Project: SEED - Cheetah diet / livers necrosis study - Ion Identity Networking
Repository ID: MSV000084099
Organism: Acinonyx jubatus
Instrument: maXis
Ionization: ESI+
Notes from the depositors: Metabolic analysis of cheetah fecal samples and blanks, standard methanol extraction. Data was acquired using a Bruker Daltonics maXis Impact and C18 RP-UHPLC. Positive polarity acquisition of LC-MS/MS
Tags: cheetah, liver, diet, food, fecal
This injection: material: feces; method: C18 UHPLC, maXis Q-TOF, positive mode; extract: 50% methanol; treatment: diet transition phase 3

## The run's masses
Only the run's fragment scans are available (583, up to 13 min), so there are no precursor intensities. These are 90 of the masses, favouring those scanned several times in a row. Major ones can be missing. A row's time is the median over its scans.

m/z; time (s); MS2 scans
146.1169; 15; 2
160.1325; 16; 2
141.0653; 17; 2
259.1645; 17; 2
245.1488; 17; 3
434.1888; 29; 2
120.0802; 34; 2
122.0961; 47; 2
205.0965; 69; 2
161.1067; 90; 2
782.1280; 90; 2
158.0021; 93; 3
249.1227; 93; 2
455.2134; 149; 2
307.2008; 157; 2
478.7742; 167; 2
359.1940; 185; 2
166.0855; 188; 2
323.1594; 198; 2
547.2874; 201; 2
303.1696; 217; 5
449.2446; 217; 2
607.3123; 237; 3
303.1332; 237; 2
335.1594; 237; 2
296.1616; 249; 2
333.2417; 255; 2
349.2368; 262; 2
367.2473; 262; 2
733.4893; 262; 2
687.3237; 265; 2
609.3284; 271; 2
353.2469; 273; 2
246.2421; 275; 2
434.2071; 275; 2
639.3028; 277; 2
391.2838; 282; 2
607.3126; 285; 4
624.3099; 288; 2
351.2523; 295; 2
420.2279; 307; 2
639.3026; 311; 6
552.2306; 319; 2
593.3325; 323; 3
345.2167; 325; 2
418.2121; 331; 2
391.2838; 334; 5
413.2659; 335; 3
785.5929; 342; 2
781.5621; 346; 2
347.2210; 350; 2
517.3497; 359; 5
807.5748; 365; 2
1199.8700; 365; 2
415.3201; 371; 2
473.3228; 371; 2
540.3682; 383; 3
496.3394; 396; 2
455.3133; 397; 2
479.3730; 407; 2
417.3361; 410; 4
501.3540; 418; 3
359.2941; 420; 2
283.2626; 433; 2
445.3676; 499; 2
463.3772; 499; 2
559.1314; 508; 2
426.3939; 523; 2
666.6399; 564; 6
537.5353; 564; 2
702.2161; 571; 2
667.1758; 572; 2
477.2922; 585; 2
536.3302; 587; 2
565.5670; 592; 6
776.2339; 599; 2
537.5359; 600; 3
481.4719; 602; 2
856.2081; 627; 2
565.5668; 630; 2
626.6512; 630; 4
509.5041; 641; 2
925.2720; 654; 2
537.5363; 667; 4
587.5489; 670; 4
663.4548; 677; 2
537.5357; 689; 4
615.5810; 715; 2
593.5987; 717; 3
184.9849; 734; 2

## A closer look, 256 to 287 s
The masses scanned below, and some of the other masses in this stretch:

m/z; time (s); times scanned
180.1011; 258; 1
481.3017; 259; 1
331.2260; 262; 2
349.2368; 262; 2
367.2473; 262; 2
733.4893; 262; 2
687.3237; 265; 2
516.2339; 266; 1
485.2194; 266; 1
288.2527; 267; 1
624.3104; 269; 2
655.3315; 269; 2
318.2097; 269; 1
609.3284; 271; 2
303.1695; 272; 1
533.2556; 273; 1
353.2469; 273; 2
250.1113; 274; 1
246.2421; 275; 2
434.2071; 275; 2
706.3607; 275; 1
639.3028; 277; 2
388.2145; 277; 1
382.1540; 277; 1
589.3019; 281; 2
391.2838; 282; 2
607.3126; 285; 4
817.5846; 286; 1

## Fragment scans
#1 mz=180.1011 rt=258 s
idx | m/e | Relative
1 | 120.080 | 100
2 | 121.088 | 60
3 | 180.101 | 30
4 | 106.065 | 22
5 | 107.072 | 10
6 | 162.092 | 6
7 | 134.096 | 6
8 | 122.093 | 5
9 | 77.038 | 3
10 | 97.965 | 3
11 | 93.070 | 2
C10H14NO2+; most likely C10H13NO2 as [M+H]+. No structure assigned. Estimated probability 0.81. Class: Pyridines and derivatives.
Annotated peaks: 180.101 precursor; 134.096 C9H12N+; 121.088 C8H11N+•; 120.080 C8H10N+; 106.065 C7H8N+

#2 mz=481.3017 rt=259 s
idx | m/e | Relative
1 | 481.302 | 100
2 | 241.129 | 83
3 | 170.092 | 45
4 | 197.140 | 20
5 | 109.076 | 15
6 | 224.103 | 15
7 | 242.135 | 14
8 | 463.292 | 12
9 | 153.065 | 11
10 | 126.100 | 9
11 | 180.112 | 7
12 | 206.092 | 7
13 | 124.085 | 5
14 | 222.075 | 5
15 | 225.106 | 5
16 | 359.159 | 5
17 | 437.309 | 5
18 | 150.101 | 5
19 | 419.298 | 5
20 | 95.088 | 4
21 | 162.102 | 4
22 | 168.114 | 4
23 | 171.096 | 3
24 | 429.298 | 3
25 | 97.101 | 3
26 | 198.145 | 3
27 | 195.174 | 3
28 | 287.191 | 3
C24H41N4O6+; most likely C24H40N4O6 as [M+H]+. No structure assigned. Estimated probability 0.96. Class: Peptidomimetics.
Annotated peaks: 481.302 precursor; 437.309 C23H41N4O4+; 419.298 C23H39N4O3+; 241.129 C10H17N4O3+; 224.103 C10H14N3O3+; 222.075 C11H12NO4+; 206.092 C10H12N3O2+; 180.112 C9H14N3O+; 170.092 C7H12N3O2+; 162.102 C9H12N3+; 153.065 C7H9N2O2+; 124.085 C6H10N3+; 109.076 C6H9N2+
Ranked candidates for C24H40N4O6 [M+H]+: 0.25 Cn1cncc1CC(NC(=O)CCNC(=O)CCCCCCCCCCCCC(=O)O)C(=O)O (in silico); 0.75 not listed

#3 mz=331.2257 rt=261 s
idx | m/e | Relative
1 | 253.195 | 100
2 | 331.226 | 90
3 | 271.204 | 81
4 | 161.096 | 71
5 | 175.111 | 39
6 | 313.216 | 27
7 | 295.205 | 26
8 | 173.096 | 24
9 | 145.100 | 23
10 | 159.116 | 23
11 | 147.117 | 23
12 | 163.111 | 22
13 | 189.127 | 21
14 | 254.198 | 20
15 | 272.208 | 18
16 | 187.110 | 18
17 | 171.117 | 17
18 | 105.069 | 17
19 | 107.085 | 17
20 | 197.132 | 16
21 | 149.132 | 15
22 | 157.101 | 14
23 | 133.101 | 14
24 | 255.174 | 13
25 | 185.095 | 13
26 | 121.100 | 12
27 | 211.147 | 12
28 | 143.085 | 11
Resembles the [M+H-H2O]+ spectrum of 7-hydroxy-1,4a-dimethyl-9-oxo-7-propan-2-yl-2,3,4,4b,5,6,10,10a-octahydrophenanthrene-1-carboxylic acid (CC(C)C1(O)C=C2C(=O)CC3C(C)(C(=O)O)CCCC3(C)C2CC1, m/z 317.2111); the precursor differs by +CH2. Ion formula C21H31O3+. The link is tentative.
Annotated peaks: 331.226 precursor; 313.216 C21H29O2+; 271.204 C19H27O+; 253.195 C19H25+; 211.147 C16H19+; 197.132 C15H17+; 189.127 C13H17O+; 175.111 C12H15O+; 173.096 C12H13O+; 171.117 C13H15+; 163.111 C11H15O+; 161.096 C11H13O+; 159.116 C12H15+; 157.101 C12H13+; 147.117 C11H15+; 145.100 C11H13+; 143.085 C11H11+; 133.101 C10H13+; 121.100 C9H13+; 107.085 C8H11+; 105.069 C8H9+

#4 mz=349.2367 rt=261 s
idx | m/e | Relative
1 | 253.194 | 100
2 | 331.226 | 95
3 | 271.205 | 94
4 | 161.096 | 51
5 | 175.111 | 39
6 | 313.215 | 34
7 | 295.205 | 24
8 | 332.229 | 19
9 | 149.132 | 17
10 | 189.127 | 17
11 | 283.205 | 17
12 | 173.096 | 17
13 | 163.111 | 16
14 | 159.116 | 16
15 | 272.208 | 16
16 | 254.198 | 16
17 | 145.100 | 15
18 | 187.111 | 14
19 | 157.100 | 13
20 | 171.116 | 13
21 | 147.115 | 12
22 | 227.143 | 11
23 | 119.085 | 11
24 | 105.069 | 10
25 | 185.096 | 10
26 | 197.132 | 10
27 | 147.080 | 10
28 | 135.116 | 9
The ion is C21H33O4+. Estimated probability 1.00.
Annotated peaks: 331.226 C21H31O3+; 313.215 C21H29O2+; 295.205 C21H27O+; 283.205 C20H27O+; 271.205 C19H27O+; 253.194 C19H25+; 189.127 C13H17O+; 187.111 C13H15O+; 185.096 C13H13O+; 175.111 C12H15O+; 173.096 C12H13O+; 171.116 C13H15+; 163.111 C11H15O+; 161.096 C11H13O+; 159.116 C12H15+; 157.100 C12H13+; 149.132 C11H17+; 147.115 C11H15+; 147.080 C10H11O+; 145.100 C11H13+; 135.116 C10H15+; 119.085 C9H11+; 105.069 C8H9+

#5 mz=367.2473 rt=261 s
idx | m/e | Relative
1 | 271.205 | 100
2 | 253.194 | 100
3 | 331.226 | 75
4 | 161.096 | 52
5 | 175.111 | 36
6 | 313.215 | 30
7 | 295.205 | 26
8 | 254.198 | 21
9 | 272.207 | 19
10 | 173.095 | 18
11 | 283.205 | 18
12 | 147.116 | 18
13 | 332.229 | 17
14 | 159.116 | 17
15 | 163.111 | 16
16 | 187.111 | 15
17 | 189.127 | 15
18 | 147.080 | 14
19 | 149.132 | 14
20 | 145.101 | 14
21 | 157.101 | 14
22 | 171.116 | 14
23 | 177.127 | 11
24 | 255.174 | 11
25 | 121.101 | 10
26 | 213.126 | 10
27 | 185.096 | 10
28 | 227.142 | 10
Tentatively Cortolone, CC12CCC(O)CC1CCC1C2C(=O)CC2(C)C1CCC2(O)C(O)CO (C21H34O5, [M+H]+). Estimated probability 0.56. Class: Steroids and steroid derivatives.
Annotated peaks: 331.226 C21H31O3+; 313.215 C21H29O2+; 295.205 C21H27O+; 283.205 C20H27O+; 271.205 C19H27O+; 255.174 C18H23O+; 253.194 C19H25+; 189.127 C13H17O+; 187.111 C13H15O+; 185.096 C13H13O+; 177.127 C12H17O+; 175.111 C12H15O+; 173.095 C12H13O+; 171.116 C13H15+; 163.111 C11H15O+; 161.096 C11H13O+; 159.116 C12H15+; 157.101 C12H13+; 149.132 C11H17+; 147.116 C11H15+; 147.080 C10H11O+; 145.101 C11H13+; 121.101 C9H13+
Ranked candidates for C21H34O5 [M+H]+: 0.56 Cortolone, CC12CCC(O)CC1CCC1C2C(=O)CC2(C)C1CCC2(O)C(O)CO; 0.44 not listed

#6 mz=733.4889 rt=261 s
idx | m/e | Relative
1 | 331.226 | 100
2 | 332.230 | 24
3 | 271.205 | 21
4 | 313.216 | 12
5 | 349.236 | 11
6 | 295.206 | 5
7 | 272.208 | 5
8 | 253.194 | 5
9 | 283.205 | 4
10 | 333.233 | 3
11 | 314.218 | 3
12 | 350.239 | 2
Comes out with scan 5, and the two masses fit one molecule, C21H34O5, as [M+H]+ there and [2M+H]+ here. That would make the ion C42H69O10+.
Annotated peaks: 349.236 C21H33O4+; 331.226 C21H31O3+; 313.216 C21H29O2+; 295.206 C21H27O+; 283.205 C20H27O+; 271.205 C19H27O+; 253.194 C19H25+

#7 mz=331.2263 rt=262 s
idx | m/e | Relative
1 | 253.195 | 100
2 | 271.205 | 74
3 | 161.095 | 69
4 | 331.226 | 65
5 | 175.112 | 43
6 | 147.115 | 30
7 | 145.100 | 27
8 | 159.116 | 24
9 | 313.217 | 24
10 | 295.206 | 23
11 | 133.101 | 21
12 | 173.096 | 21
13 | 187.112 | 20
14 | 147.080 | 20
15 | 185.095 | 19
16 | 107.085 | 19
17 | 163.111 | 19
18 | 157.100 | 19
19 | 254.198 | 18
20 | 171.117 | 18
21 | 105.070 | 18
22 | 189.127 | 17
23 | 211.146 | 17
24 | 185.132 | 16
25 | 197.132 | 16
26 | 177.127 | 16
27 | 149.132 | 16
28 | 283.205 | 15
Elutes with scan 5, and the two masses fit one molecule, C21H34O5, as [M+H]+ there and [M+H-2H2O]+ here. So this ion is probably C21H31O3+.
Annotated peaks: 331.226 precursor; 313.217 C21H29O2+; 271.205 C19H27O+; 253.195 C19H25+; 197.132 C15H17+; 189.127 C13H17O+; 187.112 C13H15O+; 185.132 C14H17+; 177.127 C12H17O+; 175.112 C12H15O+; 173.096 C12H13O+; 171.117 C13H15+; 163.111 C11H15O+; 161.095 C11H13O+; 159.116 C12H15+; 157.100 C12H13+; 147.080 C10H11O+; 145.100 C11H13+; 133.101 C10H13+; 107.085 C8H11+; 105.070 C8H9+

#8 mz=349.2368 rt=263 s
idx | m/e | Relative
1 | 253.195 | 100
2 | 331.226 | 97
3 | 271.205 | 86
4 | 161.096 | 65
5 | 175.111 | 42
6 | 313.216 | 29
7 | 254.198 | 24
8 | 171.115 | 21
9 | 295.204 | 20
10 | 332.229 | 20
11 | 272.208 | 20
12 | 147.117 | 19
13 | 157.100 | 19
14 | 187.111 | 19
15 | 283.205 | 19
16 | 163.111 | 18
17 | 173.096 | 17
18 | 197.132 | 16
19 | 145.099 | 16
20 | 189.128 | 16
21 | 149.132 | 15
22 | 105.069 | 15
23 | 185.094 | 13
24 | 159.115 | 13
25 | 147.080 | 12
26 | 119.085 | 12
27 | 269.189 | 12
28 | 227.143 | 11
Elutes with scan 5, and the two masses fit one molecule, C21H34O5, as [M+H]+ there and [M+H-H2O]+ here. Without that clue: Tentatively Alfadolone, CC12CC(=O)C3C(CCC4CC(O)CCC43C)C1CCC2C(=O)CO (C21H32O4, [M+H]+). Estimated probability 0.52. Class: Steroids and steroid derivatives.
Annotated peaks: 331.226 C21H31O3+; 313.216 C21H29O2+; 295.204 C21H27O+; 283.205 C20H27O+; 271.205 C19H27O+; 269.189 C19H25O+; 253.195 C19H25+; 189.128 C13H17O+; 187.111 C13H15O+; 185.094 C13H13O+; 175.111 C12H15O+; 173.096 C12H13O+; 163.111 C11H15O+; 161.096 C11H13O+; 159.115 C12H15+; 157.100 C12H13+; 149.132 C11H17+; 147.117 C11H15+; 147.080 C10H11O+; 119.085 C9H11+; 105.069 C8H9+
Ranked candidates for C21H32O4 [M+H]+: 0.52 Alfadolone, CC12CC(=O)C3C(CCC4CC(O)CCC43C)C1CCC2C(=O)CO; 0.19 CC(=O)C1(O)CCC2C3CCC4CC(O)CCC4(C)C3C(=O)CC21C; 0.05 CC12CCC3C(CCC4=CC(=O)CC(O)C43C)C1CCC2C(O)CO; 0.03 CC(=O)C1CCC2C3CCC4CC(O)C(O)CC4(C)C3C(=O)CC12C; 0.21 not listed

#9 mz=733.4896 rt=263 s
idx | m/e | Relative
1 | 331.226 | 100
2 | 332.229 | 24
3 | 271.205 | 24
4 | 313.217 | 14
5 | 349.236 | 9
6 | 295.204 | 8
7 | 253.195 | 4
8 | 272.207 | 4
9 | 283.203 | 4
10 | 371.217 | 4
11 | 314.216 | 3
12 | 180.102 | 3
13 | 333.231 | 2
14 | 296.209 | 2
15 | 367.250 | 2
Elutes with scan 5, and together they fit one molecule, C21H34O5, as [M+H]+ there and [2M+H]+ here. That would make the ion C42H69O10+.
Annotated peaks: 349.236 C21H33O4+; 331.226 C21H31O3+; 295.204 C21H27O+; 271.205 C19H27O+; 253.195 C19H25+

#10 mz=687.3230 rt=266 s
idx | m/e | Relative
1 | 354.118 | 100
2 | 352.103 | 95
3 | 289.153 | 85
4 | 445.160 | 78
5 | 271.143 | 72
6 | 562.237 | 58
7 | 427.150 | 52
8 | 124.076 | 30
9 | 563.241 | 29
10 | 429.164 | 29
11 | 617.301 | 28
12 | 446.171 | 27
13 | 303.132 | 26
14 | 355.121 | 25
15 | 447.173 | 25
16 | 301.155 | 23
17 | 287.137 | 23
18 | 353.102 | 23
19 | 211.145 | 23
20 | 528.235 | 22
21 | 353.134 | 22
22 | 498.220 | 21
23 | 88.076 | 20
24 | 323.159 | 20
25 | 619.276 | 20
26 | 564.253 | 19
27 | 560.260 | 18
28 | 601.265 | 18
By mass alone: 88.076 C4H10NO+.

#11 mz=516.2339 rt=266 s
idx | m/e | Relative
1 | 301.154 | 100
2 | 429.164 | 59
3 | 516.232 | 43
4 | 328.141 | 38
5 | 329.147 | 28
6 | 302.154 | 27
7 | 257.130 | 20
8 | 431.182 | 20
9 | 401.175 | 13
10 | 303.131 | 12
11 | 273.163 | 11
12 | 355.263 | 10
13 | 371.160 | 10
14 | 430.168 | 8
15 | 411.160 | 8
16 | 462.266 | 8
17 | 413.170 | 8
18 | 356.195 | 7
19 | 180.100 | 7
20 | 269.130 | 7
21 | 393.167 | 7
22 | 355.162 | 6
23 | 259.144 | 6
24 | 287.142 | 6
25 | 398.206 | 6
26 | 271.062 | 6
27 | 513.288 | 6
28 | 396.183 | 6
Ranked ion formulas (unconfirmed): C24H39NO9P+, score 0.49.

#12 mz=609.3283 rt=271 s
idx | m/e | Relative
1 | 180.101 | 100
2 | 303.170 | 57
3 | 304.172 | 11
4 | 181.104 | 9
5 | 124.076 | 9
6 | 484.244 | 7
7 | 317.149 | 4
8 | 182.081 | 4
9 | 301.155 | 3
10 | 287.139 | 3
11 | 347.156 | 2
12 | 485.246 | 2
C33H45N4O7+; most likely C33H44N4O7 as [M+H]+. No structure assigned. Estimated probability 0.87. Class: Tetrapyrroles and derivatives.
Annotated peaks: 317.149 C17H21N2O4+; 303.170 C17H23N2O3+; 180.101 C10H14NO2+; 124.076 C7H10NO+

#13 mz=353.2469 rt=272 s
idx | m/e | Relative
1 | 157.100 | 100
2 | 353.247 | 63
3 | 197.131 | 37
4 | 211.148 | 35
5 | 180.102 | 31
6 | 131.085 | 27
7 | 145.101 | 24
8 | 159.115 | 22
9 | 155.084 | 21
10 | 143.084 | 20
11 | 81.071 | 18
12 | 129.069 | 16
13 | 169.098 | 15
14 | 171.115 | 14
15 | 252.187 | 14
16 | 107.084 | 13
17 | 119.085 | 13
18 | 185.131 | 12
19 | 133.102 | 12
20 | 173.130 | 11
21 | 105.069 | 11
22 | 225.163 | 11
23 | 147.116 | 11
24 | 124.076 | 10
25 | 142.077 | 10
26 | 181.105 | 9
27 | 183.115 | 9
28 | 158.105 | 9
C24H33O2+; most likely C24H36O4 as [M+H-2H2O]+. No structure assigned. Estimated probability 0.88.
Annotated peaks: 353.247 precursor; 252.187 C19H24+•; 225.163 C17H21+; 211.148 C16H19+; 197.131 C15H17+; 183.115 C14H15+; 171.115 C13H15+; 157.100 C12H13+; 155.084 C12H11+; 147.116 C11H15+; 145.101 C11H13+; 143.084 C11H11+; 142.077 C11H10+•; 131.085 C10H11+; 129.069 C10H9+; 119.085 C9H11+; 107.084 C8H11+; 105.069 C8H9+

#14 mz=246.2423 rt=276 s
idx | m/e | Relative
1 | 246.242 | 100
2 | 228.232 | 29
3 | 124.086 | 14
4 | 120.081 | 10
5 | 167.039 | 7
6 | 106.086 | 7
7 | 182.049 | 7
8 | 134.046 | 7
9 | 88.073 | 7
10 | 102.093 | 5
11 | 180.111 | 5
The ion is C14H32NO2+. This scan alone may not settle the call.

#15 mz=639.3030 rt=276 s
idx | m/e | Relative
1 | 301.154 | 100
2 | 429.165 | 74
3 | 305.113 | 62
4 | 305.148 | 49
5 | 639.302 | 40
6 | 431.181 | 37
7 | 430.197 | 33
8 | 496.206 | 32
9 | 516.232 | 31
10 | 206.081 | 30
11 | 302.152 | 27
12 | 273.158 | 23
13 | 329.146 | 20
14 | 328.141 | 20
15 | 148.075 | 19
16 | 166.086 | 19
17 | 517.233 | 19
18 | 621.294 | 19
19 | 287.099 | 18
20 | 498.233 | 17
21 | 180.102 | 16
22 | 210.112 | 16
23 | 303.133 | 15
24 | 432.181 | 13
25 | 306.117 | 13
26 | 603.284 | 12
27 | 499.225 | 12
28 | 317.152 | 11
Ranked ion formulas (unconfirmed): C36H44N2NaO7+, score 0.11.

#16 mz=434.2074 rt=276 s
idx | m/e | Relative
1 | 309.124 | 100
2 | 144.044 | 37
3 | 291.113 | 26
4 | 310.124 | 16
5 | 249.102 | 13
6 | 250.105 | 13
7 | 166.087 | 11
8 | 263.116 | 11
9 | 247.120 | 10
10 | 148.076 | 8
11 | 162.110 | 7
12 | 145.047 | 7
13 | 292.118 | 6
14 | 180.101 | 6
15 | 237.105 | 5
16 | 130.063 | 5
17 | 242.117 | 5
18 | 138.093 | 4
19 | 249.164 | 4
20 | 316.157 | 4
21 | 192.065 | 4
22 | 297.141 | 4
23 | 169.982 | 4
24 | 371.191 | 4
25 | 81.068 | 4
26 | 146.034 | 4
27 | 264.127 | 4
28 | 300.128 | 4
C25H28N3O4+; most likely C25H27N3O4 as [M+H]+. No structure assigned. This scan alone may not settle the call. Estimated probability 0.73.
Annotated peaks: 309.124 C18H17N2O3+; 263.116 C17H15N2O+; 250.105 C13H16NO4+; 249.102 C16H13N2O+; 247.120 C14H17NO3+•; 242.117 C15H16NO2+; 180.101 C10H14NO2+; 144.044 C9H6NO+

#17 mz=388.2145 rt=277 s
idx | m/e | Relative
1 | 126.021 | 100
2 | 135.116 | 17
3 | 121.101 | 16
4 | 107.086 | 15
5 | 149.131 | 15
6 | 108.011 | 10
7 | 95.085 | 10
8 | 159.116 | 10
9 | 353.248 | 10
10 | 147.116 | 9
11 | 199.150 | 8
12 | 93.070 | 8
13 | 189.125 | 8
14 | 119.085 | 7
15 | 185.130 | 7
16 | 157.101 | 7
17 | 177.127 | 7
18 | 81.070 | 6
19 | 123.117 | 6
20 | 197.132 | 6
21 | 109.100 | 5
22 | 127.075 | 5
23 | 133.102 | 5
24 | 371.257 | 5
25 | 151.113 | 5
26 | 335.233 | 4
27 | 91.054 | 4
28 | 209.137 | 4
Ion C19H34NO5S+; neutral C19H33NO5S, RDBE 4; structure open.
Annotated peaks: 209.137 C9H21O5+; 199.150 C12H23S+; 197.132 C15H17+; 177.127 C12H17O+; 159.116 C12H15+; 157.101 C12H13+; 147.116 C11H15+; 135.116 C10H15+; 127.075 C7H11O2+; 126.021 C2H8NO3S+; 121.101 C9H13+; 119.085 C9H11+; 109.100 C8H13+; 108.011 C2H6NO2S+; 107.086 C8H11+; 95.085 C7H11+; 93.070 C7H9+; 91.054 C7H7+; 81.070 C6H9+

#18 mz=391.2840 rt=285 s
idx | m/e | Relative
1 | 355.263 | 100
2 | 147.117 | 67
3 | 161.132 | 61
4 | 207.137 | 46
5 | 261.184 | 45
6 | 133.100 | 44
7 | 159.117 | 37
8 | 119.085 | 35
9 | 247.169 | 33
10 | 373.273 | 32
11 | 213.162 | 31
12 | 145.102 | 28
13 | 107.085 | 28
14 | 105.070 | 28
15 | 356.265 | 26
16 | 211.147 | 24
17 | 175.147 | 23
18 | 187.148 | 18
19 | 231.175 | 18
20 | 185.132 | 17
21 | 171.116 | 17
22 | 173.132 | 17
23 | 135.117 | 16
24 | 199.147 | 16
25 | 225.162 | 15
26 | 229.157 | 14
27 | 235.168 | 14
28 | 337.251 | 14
[M+H-H2O]+ of cholic acid (C24H40O5); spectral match. CC(CCC(=O)O)C1CCC2C3C(O)CC4CC(O)CCC4(C)C3CC(O)C12C Isomers are not excluded. Compound class: Steroids and steroid derivatives.
Annotated peaks: 373.273 C24H37O3+; 355.263 C24H35O2+; 337.251 C24H33O+; 261.184 C17H25O2+; 247.169 C16H23O2+; 235.168 C15H23O2+; 229.157 C16H21O+; 211.147 C16H19+; 207.137 C13H19O2+; 199.147 C15H19+; 187.148 C14H19+; 185.132 C14H17+; 175.147 C13H19+; 173.132 C13H17+; 171.116 C13H15+; 161.132 C12H17+; 159.117 C12H15+; 147.117 C11H15+; 135.117 C10H15+; 133.100 C10H13+; 119.085 C9H11+; 107.085 C8H11+; 105.070 C8H9+

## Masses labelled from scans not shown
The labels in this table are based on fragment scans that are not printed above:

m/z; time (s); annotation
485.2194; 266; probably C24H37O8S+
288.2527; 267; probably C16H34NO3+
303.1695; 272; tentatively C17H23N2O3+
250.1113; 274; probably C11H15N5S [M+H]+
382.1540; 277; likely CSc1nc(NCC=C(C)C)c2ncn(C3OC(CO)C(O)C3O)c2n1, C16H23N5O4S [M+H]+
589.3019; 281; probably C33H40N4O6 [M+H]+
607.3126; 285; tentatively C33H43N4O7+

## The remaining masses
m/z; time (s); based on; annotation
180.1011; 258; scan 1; probably C10H13NO2 [M+H]+
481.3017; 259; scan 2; probably C24H40N4O6 [M+H]+
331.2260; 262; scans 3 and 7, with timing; probably [M+H-H2O]+ of the molecule that gives 349.2368 (tentatively Alfadolone)
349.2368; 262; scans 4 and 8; tentatively Alfadolone, C21H32O4 [M+H]+
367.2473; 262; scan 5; tentatively Cortolone, C21H34O5 [M+H]+
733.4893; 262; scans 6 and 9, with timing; probably [2M+H]+ of the molecule that gives 367.2473 (tentatively Cortolone)
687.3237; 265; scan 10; unknown
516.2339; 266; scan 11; unknown
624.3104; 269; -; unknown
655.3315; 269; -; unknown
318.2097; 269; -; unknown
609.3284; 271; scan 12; probably C33H44N4O7 [M+H]+
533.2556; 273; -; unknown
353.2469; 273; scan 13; probably C24H36O4 [M+H-2H2O]+
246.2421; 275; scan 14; probably C14H32NO2+
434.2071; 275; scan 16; probably C25H27N3O4 [M+H]+
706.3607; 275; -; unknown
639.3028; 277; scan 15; unknown
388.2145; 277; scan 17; C19H34NO5S+
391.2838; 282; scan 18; putatively cholic acid, C24H40O5 [M+H-H2O]+
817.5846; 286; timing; probably [2M+H]+ of the molecule that gives 391.2838 (putatively cholic acid)

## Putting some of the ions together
- At 262 s, 2 masses probably come from one molecule, tentatively Alfadolone (C21H32O4): 349.2368 [M+H]+ and 331.2260 [M+H-H2O]+.
- At 262 s, 2 masses probably come from one molecule, tentatively Cortolone (C21H34O5): 367.2473 [M+H]+ and 733.4893 [2M+H]+.
- At 282 s, 2 masses probably come from one molecule, putatively cholic acid (C24H40O5): 391.2838 [M+H-H2O]+ and 817.5846 [2M+H]+.